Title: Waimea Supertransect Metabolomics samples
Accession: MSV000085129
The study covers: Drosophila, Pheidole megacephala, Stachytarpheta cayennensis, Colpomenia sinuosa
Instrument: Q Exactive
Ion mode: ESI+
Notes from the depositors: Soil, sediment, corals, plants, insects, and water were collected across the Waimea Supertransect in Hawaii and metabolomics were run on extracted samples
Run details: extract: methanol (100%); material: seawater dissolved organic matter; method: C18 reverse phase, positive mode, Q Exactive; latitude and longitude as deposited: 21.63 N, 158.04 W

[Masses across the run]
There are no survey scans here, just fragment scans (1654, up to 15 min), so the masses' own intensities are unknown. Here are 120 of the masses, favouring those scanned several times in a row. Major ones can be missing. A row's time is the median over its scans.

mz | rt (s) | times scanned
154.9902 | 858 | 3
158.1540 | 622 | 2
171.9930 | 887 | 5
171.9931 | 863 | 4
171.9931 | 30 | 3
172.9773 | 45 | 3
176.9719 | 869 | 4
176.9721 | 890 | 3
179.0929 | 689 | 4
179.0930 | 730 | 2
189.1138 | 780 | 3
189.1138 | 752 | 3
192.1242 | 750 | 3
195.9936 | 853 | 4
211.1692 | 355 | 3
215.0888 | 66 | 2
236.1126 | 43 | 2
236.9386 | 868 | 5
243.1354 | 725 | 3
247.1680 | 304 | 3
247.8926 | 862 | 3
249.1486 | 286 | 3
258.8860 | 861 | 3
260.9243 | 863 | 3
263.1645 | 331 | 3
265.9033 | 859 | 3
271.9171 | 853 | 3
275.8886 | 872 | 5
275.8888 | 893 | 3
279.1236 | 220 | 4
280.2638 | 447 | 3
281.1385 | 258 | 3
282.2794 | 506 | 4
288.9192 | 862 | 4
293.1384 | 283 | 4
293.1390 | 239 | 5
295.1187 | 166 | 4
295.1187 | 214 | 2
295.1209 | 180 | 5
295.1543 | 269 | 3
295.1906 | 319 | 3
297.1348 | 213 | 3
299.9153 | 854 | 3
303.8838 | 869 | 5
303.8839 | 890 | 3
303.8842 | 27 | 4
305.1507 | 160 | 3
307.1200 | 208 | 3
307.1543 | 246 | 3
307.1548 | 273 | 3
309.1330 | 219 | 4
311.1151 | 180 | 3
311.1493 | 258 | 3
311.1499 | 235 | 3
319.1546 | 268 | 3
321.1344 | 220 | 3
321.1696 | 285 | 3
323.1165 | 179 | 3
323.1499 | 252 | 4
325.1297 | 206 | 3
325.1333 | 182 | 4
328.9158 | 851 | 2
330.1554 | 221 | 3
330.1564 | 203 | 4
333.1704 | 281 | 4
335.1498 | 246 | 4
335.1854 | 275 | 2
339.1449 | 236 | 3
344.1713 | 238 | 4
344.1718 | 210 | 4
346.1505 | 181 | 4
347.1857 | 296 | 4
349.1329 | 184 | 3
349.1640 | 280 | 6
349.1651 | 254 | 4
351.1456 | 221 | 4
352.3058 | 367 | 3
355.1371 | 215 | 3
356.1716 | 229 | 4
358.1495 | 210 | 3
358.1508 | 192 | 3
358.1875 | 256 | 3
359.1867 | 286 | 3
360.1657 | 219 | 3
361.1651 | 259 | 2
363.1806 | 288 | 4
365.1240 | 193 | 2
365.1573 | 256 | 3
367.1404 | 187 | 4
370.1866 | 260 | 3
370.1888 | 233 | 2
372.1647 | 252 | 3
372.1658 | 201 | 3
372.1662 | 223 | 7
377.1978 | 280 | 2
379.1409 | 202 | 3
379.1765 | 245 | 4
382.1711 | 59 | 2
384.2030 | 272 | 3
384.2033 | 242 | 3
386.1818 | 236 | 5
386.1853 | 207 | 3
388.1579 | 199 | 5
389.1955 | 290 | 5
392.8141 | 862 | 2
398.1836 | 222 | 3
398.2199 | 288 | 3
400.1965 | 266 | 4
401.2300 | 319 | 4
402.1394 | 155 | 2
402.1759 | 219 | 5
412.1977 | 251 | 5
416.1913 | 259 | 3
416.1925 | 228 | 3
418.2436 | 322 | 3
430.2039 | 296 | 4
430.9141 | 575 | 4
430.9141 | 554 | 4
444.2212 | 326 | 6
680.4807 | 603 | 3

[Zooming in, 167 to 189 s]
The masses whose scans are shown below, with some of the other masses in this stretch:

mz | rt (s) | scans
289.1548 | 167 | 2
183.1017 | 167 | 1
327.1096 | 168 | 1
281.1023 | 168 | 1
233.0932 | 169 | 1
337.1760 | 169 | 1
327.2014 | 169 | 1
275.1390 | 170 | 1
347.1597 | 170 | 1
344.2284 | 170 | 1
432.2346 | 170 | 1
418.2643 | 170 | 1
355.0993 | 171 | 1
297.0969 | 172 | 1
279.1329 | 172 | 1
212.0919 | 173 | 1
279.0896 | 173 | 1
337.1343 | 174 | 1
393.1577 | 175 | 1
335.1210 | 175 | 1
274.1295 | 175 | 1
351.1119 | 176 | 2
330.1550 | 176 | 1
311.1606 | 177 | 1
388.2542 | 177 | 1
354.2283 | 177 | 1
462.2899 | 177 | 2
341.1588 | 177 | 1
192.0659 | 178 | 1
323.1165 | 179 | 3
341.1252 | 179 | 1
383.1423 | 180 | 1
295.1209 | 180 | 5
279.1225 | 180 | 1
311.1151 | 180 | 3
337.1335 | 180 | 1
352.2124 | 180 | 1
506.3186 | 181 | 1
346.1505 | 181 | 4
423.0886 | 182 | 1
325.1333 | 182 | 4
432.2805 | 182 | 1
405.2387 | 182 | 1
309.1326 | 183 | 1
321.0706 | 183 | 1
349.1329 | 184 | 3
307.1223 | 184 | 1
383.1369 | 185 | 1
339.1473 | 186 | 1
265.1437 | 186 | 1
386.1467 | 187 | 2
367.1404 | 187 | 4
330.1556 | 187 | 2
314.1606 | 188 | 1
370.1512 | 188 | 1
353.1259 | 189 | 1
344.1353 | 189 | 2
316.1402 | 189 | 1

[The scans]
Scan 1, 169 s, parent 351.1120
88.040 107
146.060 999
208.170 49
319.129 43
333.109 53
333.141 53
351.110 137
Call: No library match. Ranked ion formulas (unconfirmed): C15H19N4O4S+, score 0.13. Low-mass fragments fit 88.040 C3H6NO2+.

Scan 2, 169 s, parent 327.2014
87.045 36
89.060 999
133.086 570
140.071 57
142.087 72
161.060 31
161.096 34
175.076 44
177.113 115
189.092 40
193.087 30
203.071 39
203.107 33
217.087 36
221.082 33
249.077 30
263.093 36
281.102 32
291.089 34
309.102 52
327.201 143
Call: Tentatively heptaethylene glycol, OCCOCCOCCOCCOCCOCCOCCO or a related isomer (C14H30O8, [M+H]+).
Peaks: 89.060: C4H9O2+ | 133.086: C6H13O3+ | 175.076: C11H11O2+ | 177.113: C8H17O4+ | 327.201: C14H31O8+ precursor
Structure candidates for C14H30O8 [M+H]+, most likely first: heptaethylene glycol, OCCOCCOCCOCCOCCOCCOCCO 0.13 | other 0.87

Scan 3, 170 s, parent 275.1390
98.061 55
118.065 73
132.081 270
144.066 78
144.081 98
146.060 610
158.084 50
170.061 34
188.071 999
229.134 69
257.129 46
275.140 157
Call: Tentatively 3-(1H-indol-3-yl)-2-(2-methylpropanamido)propanoic acid, CC(C)C(=O)NC(Cc1c[nH]c2ccccc12)C(=O)O or a related isomer (C15H18N2O3, [M+H]+). Likely class: Indoles and derivatives.
Peaks: 98.061: C5H8NO+ | 118.065: C8H8N+ | 132.081: C9H10N+ | 144.066: C6H10NO3+ | 144.081: C10H10N+ | 146.060: C9H8NO+ | 188.071: C11H10NO2+ | 229.134: C14H17N2O+ | 257.129: C15H17N2O2+ | 275.140: C15H19N2O3+ precursor

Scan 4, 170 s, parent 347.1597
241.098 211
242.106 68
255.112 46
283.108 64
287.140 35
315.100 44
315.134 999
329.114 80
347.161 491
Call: Tentatively COc1cc(-c2nc3c(n2O)C(=O)CC(C)(C)C3)cc(OC)c1OC or a related isomer (C18H22N2O5, [M+H]+).
Peaks: 241.098: C14H13N2O2+ | 255.112: C15H15N2O2+ | 283.108: C16H15N2O3+ | 315.134: C17H19N2O4+ | 347.161: C18H23N2O5+ precursor

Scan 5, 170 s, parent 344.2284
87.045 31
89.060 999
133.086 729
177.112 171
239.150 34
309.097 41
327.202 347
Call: Elutes with scan 2, and together they fit one molecule, C14H30O8, as [M+H]+ there and [M+NH4]+ here. [M+NH4]+ of C14H30O8: heptaethylene glycol, OCCOCCOCCOCCOCCOCCOCCO. Likely class: Organooxygen compounds.
Peaks: 89.060: C4H9O2+ (piece *CCOCCO) | 133.086: C6H13O3+ (piece *CCOCCOCCO) | 177.112: C8H17O4+ (piece *CCOCCOCCOCCO) | 327.202: C14H31O8+
Structure candidates for C14H30O8 [M+NH4]+, most likely first: heptaethylene glycol, OCCOCCOCCOCCOCCOCCOCCO 0.95 | other 0.05

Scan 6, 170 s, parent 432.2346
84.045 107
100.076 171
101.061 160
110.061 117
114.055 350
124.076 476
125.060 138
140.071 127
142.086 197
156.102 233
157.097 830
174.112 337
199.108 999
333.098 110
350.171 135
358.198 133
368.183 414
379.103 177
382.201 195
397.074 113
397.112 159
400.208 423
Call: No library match. Ranked ion formulas (unconfirmed): C19H34N3O8+, score 0.12. Precursor loses CH4O to 400.208. Low-mass fragments fit 114.055 C5H8NO2+, 101.061 C5H9O2+, 100.076 C5H10NO+, 84.045 C4H6NO+.

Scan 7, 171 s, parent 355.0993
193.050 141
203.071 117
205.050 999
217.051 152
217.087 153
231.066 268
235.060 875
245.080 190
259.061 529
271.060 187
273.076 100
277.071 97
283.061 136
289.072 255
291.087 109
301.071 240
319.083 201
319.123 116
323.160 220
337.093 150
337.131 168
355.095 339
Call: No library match. No confident formula. Precursor loses HCl to 319.123.

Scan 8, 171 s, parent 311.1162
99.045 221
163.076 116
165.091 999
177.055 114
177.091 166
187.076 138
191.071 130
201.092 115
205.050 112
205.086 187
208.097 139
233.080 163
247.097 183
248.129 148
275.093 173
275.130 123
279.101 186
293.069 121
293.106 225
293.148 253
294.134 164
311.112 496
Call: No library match. No confident formula. Precursor loses H2O to 293.106. Low-mass fragments fit 99.045 C5H7O2+.

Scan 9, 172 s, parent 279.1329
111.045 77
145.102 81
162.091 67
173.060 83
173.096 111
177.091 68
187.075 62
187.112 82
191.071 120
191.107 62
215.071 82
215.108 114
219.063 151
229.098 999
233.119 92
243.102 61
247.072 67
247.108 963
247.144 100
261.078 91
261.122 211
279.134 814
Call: Ion formula probably C14H19N2O4+. A better scan would help confirm this.
Peaks: 111.045: C6H7O2+ | 145.102: C11H13+ | 162.091: C10H12NO+ | 173.060: C11H9O2+ | 173.096: C12H13O+ | 177.091: C11H13O2+ | 187.075: C12H11O2+ | 187.112: C13H15O+ | 191.071: C11H11O3+ | 191.107: C12H15O2+ | 215.071: C13H11O3+ | 229.098: C13H13N2O2+ | 247.108: C13H15N2O3+ | 279.134: C14H19N2O4+ precursor

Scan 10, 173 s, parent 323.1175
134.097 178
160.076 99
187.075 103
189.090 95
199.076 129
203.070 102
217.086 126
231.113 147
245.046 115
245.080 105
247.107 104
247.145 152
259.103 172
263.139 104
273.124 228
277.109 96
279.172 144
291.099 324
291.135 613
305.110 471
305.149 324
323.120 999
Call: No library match. No confident formula. Precursor loses CH2O2 + H2O to 259.103. Low-mass fragments fit 134.097 C9H12N+.

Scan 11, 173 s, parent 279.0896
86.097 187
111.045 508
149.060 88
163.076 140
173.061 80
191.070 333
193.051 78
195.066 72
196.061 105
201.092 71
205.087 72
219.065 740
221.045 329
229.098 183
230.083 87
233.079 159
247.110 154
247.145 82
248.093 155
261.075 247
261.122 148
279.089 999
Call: Probably not a sample metabolite as such: calcium adduct ion, CaC11H20O4Na+.

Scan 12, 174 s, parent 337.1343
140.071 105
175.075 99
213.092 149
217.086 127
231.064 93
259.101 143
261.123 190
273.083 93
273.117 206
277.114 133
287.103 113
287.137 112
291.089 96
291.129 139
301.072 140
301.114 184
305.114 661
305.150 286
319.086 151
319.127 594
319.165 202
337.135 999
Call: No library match. No confident formula. Precursor loses 2 H2O to 301.114, CH2O2 to 291.129, C2H4O2 to 277.114.

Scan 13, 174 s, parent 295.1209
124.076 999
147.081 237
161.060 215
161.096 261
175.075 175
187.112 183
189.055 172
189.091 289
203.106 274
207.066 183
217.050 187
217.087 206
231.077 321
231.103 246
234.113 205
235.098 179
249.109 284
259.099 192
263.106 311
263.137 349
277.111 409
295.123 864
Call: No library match. No confident formula. Precursor loses H2O to 277.111, 2 H2O to 259.099.

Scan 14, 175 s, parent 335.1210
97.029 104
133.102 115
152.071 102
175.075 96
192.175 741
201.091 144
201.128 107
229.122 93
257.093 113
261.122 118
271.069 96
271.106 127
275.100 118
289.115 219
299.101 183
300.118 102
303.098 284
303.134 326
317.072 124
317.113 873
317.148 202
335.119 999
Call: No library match. No confident formula. Precursor loses H2O to 317.113, 2 H2O to 299.101, CH2O2 to 289.115, CH2O2 + H2O to 271.106. Low-mass fragments fit 133.102 C10H13+, 97.029 C5H5O2+.

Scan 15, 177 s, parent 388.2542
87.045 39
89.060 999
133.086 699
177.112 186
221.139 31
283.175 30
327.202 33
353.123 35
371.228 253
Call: Likely Octaethylene glycol, OCCOCCOCCOCCOCCOCCOCCOCCO (C16H34O9, [M+NH4]+). Likely class: Organooxygen compounds.
Peaks: 89.060: C4H9O2+ (piece *CCOCCO) | 133.086: C6H13O3+ (piece *CCOCCOCCO) | 177.112: C8H17O4+ (piece *CCOCCOCCOCCO) | 371.228: C16H35O9+
Structure candidates for C16H34O9 [M+NH4]+, most likely first: Octaethylene glycol, OCCOCCOCCOCCOCCOCCOCCOCCO 0.90 | other 0.10

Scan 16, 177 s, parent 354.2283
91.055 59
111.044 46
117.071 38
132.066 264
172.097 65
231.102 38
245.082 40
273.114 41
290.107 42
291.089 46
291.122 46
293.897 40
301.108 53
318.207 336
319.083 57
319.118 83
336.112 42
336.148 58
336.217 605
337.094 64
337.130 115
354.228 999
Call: The ion is C19H32NO5+. A better scan would help confirm this.
Peaks: 91.055: C7H7+ | 111.044: C6H7O2+ | 117.071: C9H9+ | 132.066: C5H10NO3+ | 172.097: C8H14NO3+ | 318.207: C19H28NO3+ | 336.217: C19H30NO4+ | 354.228: C19H32NO5+ precursor

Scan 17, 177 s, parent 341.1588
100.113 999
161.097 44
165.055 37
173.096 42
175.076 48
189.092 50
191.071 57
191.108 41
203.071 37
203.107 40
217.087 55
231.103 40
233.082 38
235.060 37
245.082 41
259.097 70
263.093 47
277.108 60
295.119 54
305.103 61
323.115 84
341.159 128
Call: Ion formula probably C17H25O7+. A better scan would help confirm this. Much of the strong signal is not assigned to this ion.

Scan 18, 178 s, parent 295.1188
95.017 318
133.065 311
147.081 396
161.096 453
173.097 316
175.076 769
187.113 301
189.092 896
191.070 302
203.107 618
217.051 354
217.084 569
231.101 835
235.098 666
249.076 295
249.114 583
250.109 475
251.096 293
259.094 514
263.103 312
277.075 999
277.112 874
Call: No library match. No confident formula. Precursor loses CH2O2 to 249.114, C2H4O2 to 235.098, C6H10O5 to 133.065.

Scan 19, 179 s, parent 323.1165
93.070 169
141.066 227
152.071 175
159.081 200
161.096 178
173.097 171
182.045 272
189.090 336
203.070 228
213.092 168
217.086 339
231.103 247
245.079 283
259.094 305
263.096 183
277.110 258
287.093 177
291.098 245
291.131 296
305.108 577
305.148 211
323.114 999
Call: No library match. No confident formula. Precursor loses H2O to 305.108, C2H4O2 to 263.096. Low-mass fragments fit 141.066 C6H9N2O2+, 93.070 C7H9+.

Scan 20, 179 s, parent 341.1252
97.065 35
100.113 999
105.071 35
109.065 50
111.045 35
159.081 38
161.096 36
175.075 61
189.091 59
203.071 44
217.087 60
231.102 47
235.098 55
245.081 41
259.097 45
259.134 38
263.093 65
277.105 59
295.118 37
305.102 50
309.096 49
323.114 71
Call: Probably not a sample metabolite as such: calcium adduct ion, CaC13H26O6Na+.

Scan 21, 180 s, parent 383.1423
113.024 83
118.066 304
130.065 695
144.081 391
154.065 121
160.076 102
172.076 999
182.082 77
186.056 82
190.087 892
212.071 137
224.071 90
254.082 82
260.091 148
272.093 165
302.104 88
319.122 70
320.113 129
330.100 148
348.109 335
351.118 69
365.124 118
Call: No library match. No confident formula. Low-mass fragments fit 144.081 C10H10N+, 130.065 C9H8N+, 118.066 C8H8N+, 113.024 C5H5O3+. Commonly read as 130.065 (indole methylene), though other structures fit.

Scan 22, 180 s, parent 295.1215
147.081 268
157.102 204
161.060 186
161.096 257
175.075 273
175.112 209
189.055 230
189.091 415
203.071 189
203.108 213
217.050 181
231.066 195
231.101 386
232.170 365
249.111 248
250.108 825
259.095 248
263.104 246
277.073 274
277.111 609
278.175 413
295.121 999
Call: Likely metal adduct ion.

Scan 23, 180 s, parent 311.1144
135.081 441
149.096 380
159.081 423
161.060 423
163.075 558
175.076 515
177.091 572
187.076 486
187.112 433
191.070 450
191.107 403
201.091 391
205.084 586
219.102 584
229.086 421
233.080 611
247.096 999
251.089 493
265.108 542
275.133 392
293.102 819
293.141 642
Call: Ion formula probably C15H19O7+. A better scan would help confirm this.
Peaks: 135.081: C9H11O+ | 149.096: C10H13O+ | 159.081: C11H11O+ | 161.060: C10H9O2+ | 163.075: C10H11O2+ | 175.076: C11H11O2+ | 177.091: C11H13O2+ | 187.076: C12H11O2+ | 187.112: C13H15O+ | 191.070: C11H11O3+ | 191.107: C12H15O2+ | 201.091: C13H13O2+ | 219.102: C13H15O3+ | 229.086: C14H13O3+ | 247.096: C14H15O4+ | 265.108: C14H17O5+ | 293.102: C15H17O6+

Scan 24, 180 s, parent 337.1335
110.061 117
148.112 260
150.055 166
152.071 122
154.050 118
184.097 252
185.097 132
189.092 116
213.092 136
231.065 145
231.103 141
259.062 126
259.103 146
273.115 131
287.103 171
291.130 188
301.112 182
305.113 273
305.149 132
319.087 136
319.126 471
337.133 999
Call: Probably not a sample metabolite as such: calcium adduct ion, CaC11H27N3O4S+.

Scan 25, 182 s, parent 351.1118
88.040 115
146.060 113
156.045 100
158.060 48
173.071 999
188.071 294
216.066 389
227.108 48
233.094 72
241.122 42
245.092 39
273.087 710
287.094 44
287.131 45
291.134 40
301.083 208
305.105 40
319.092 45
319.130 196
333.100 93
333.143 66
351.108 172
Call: Probably not a sample metabolite as such: calcium adduct ion, CaC14H21N3O5+.

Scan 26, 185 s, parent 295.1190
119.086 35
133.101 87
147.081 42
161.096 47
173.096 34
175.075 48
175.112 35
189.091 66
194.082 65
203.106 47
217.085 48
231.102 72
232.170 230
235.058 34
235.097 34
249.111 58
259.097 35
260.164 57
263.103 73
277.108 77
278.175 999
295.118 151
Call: Ion formula probably C15H19O6+. Much of the strong signal is not assigned to this ion.

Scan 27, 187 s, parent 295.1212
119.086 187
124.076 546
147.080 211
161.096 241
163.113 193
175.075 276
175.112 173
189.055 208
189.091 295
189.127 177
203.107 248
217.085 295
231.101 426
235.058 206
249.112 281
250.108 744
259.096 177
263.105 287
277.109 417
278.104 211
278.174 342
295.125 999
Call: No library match. No confident formula. Low-mass fragments fit 163.113 C11H15O+, 119.086 C9H11+.

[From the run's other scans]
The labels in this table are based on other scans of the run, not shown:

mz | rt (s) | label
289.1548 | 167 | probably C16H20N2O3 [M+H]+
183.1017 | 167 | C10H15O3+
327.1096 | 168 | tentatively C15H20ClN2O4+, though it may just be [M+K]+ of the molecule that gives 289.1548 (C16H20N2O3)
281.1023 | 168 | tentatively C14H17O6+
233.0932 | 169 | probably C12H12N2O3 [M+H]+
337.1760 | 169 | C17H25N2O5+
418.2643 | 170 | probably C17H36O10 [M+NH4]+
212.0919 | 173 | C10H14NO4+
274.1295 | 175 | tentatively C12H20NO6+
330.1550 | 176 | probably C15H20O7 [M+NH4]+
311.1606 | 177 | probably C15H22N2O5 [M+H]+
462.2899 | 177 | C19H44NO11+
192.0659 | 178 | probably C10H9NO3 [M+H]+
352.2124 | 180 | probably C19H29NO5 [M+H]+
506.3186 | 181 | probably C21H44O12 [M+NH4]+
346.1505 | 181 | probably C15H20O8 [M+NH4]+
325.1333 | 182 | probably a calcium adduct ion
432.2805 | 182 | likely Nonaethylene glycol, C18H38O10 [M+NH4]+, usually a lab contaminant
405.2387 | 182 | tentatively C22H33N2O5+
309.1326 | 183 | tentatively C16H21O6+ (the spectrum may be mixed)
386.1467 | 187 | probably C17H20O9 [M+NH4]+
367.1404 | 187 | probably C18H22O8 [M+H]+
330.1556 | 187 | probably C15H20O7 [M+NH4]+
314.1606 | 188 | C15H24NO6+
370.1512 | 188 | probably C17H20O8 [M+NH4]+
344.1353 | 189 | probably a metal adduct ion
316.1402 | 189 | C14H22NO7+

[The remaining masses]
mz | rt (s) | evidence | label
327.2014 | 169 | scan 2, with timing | probably [M+H]+ of the molecule that gives 344.2284 (heptaethylene glycol), usually a lab contaminant
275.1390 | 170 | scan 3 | tentatively 3-(1H-indol-3-yl)-2-(2-methylpropanamido)propanoic acid or an isomer, C15H18N2O3 [M+H]+
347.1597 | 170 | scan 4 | tentatively COc1cc(-c2nc3c(n2O)C(=O)CC(C)(C)C3)cc(OC)c1OC or an isomer, C18H22N2O5 [M+H]+
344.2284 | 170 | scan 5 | heptaethylene glycol, C14H30O8 [M+NH4]+, usually a lab contaminant
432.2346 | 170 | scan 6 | no label
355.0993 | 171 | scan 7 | no label
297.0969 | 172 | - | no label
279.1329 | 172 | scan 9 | tentatively C14H19N2O4+
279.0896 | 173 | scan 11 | probably a calcium adduct ion
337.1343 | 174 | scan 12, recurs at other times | no label (perhaps background, or a peak's tail)
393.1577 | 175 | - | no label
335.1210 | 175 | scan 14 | no label
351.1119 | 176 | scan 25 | probably a calcium adduct ion
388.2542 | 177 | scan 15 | likely Octaethylene glycol, C16H34O9 [M+NH4]+, usually a lab contaminant
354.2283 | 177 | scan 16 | probably C19H32NO5+
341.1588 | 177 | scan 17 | tentatively C17H25O7+ (the spectrum may be mixed)
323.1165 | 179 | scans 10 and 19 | no label
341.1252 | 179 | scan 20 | probably a calcium adduct ion
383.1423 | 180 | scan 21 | no label
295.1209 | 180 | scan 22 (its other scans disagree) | probably a metal adduct ion
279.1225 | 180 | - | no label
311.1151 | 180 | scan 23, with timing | probably [M+H-H2O]+ of the molecule that gives 346.1505 (C15H20O8)
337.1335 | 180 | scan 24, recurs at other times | probably a calcium adduct ion (perhaps background, or a peak's tail)
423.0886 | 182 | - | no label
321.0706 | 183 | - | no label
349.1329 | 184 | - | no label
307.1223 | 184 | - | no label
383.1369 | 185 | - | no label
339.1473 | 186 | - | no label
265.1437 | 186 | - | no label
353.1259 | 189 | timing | probably [M+H]+ of the molecule that gives 370.1512 (C17H20O8)

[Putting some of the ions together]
- At 170 s, 2 masses probably come from one molecule, heptaethylene glycol (C14H30O8), usually a lab contaminant: 344.2284 [M+NH4]+ and 327.2014 [M+H]+.
- At 181 s, 2 masses probably come from one molecule, C15H20O8: 346.1505 [M+NH4]+ and 311.1151 [M+H-H2O]+.
- At 188 s, 2 masses probably come from one molecule, C17H20O8: 370.1512 [M+NH4]+ and 353.1259 [M+H]+.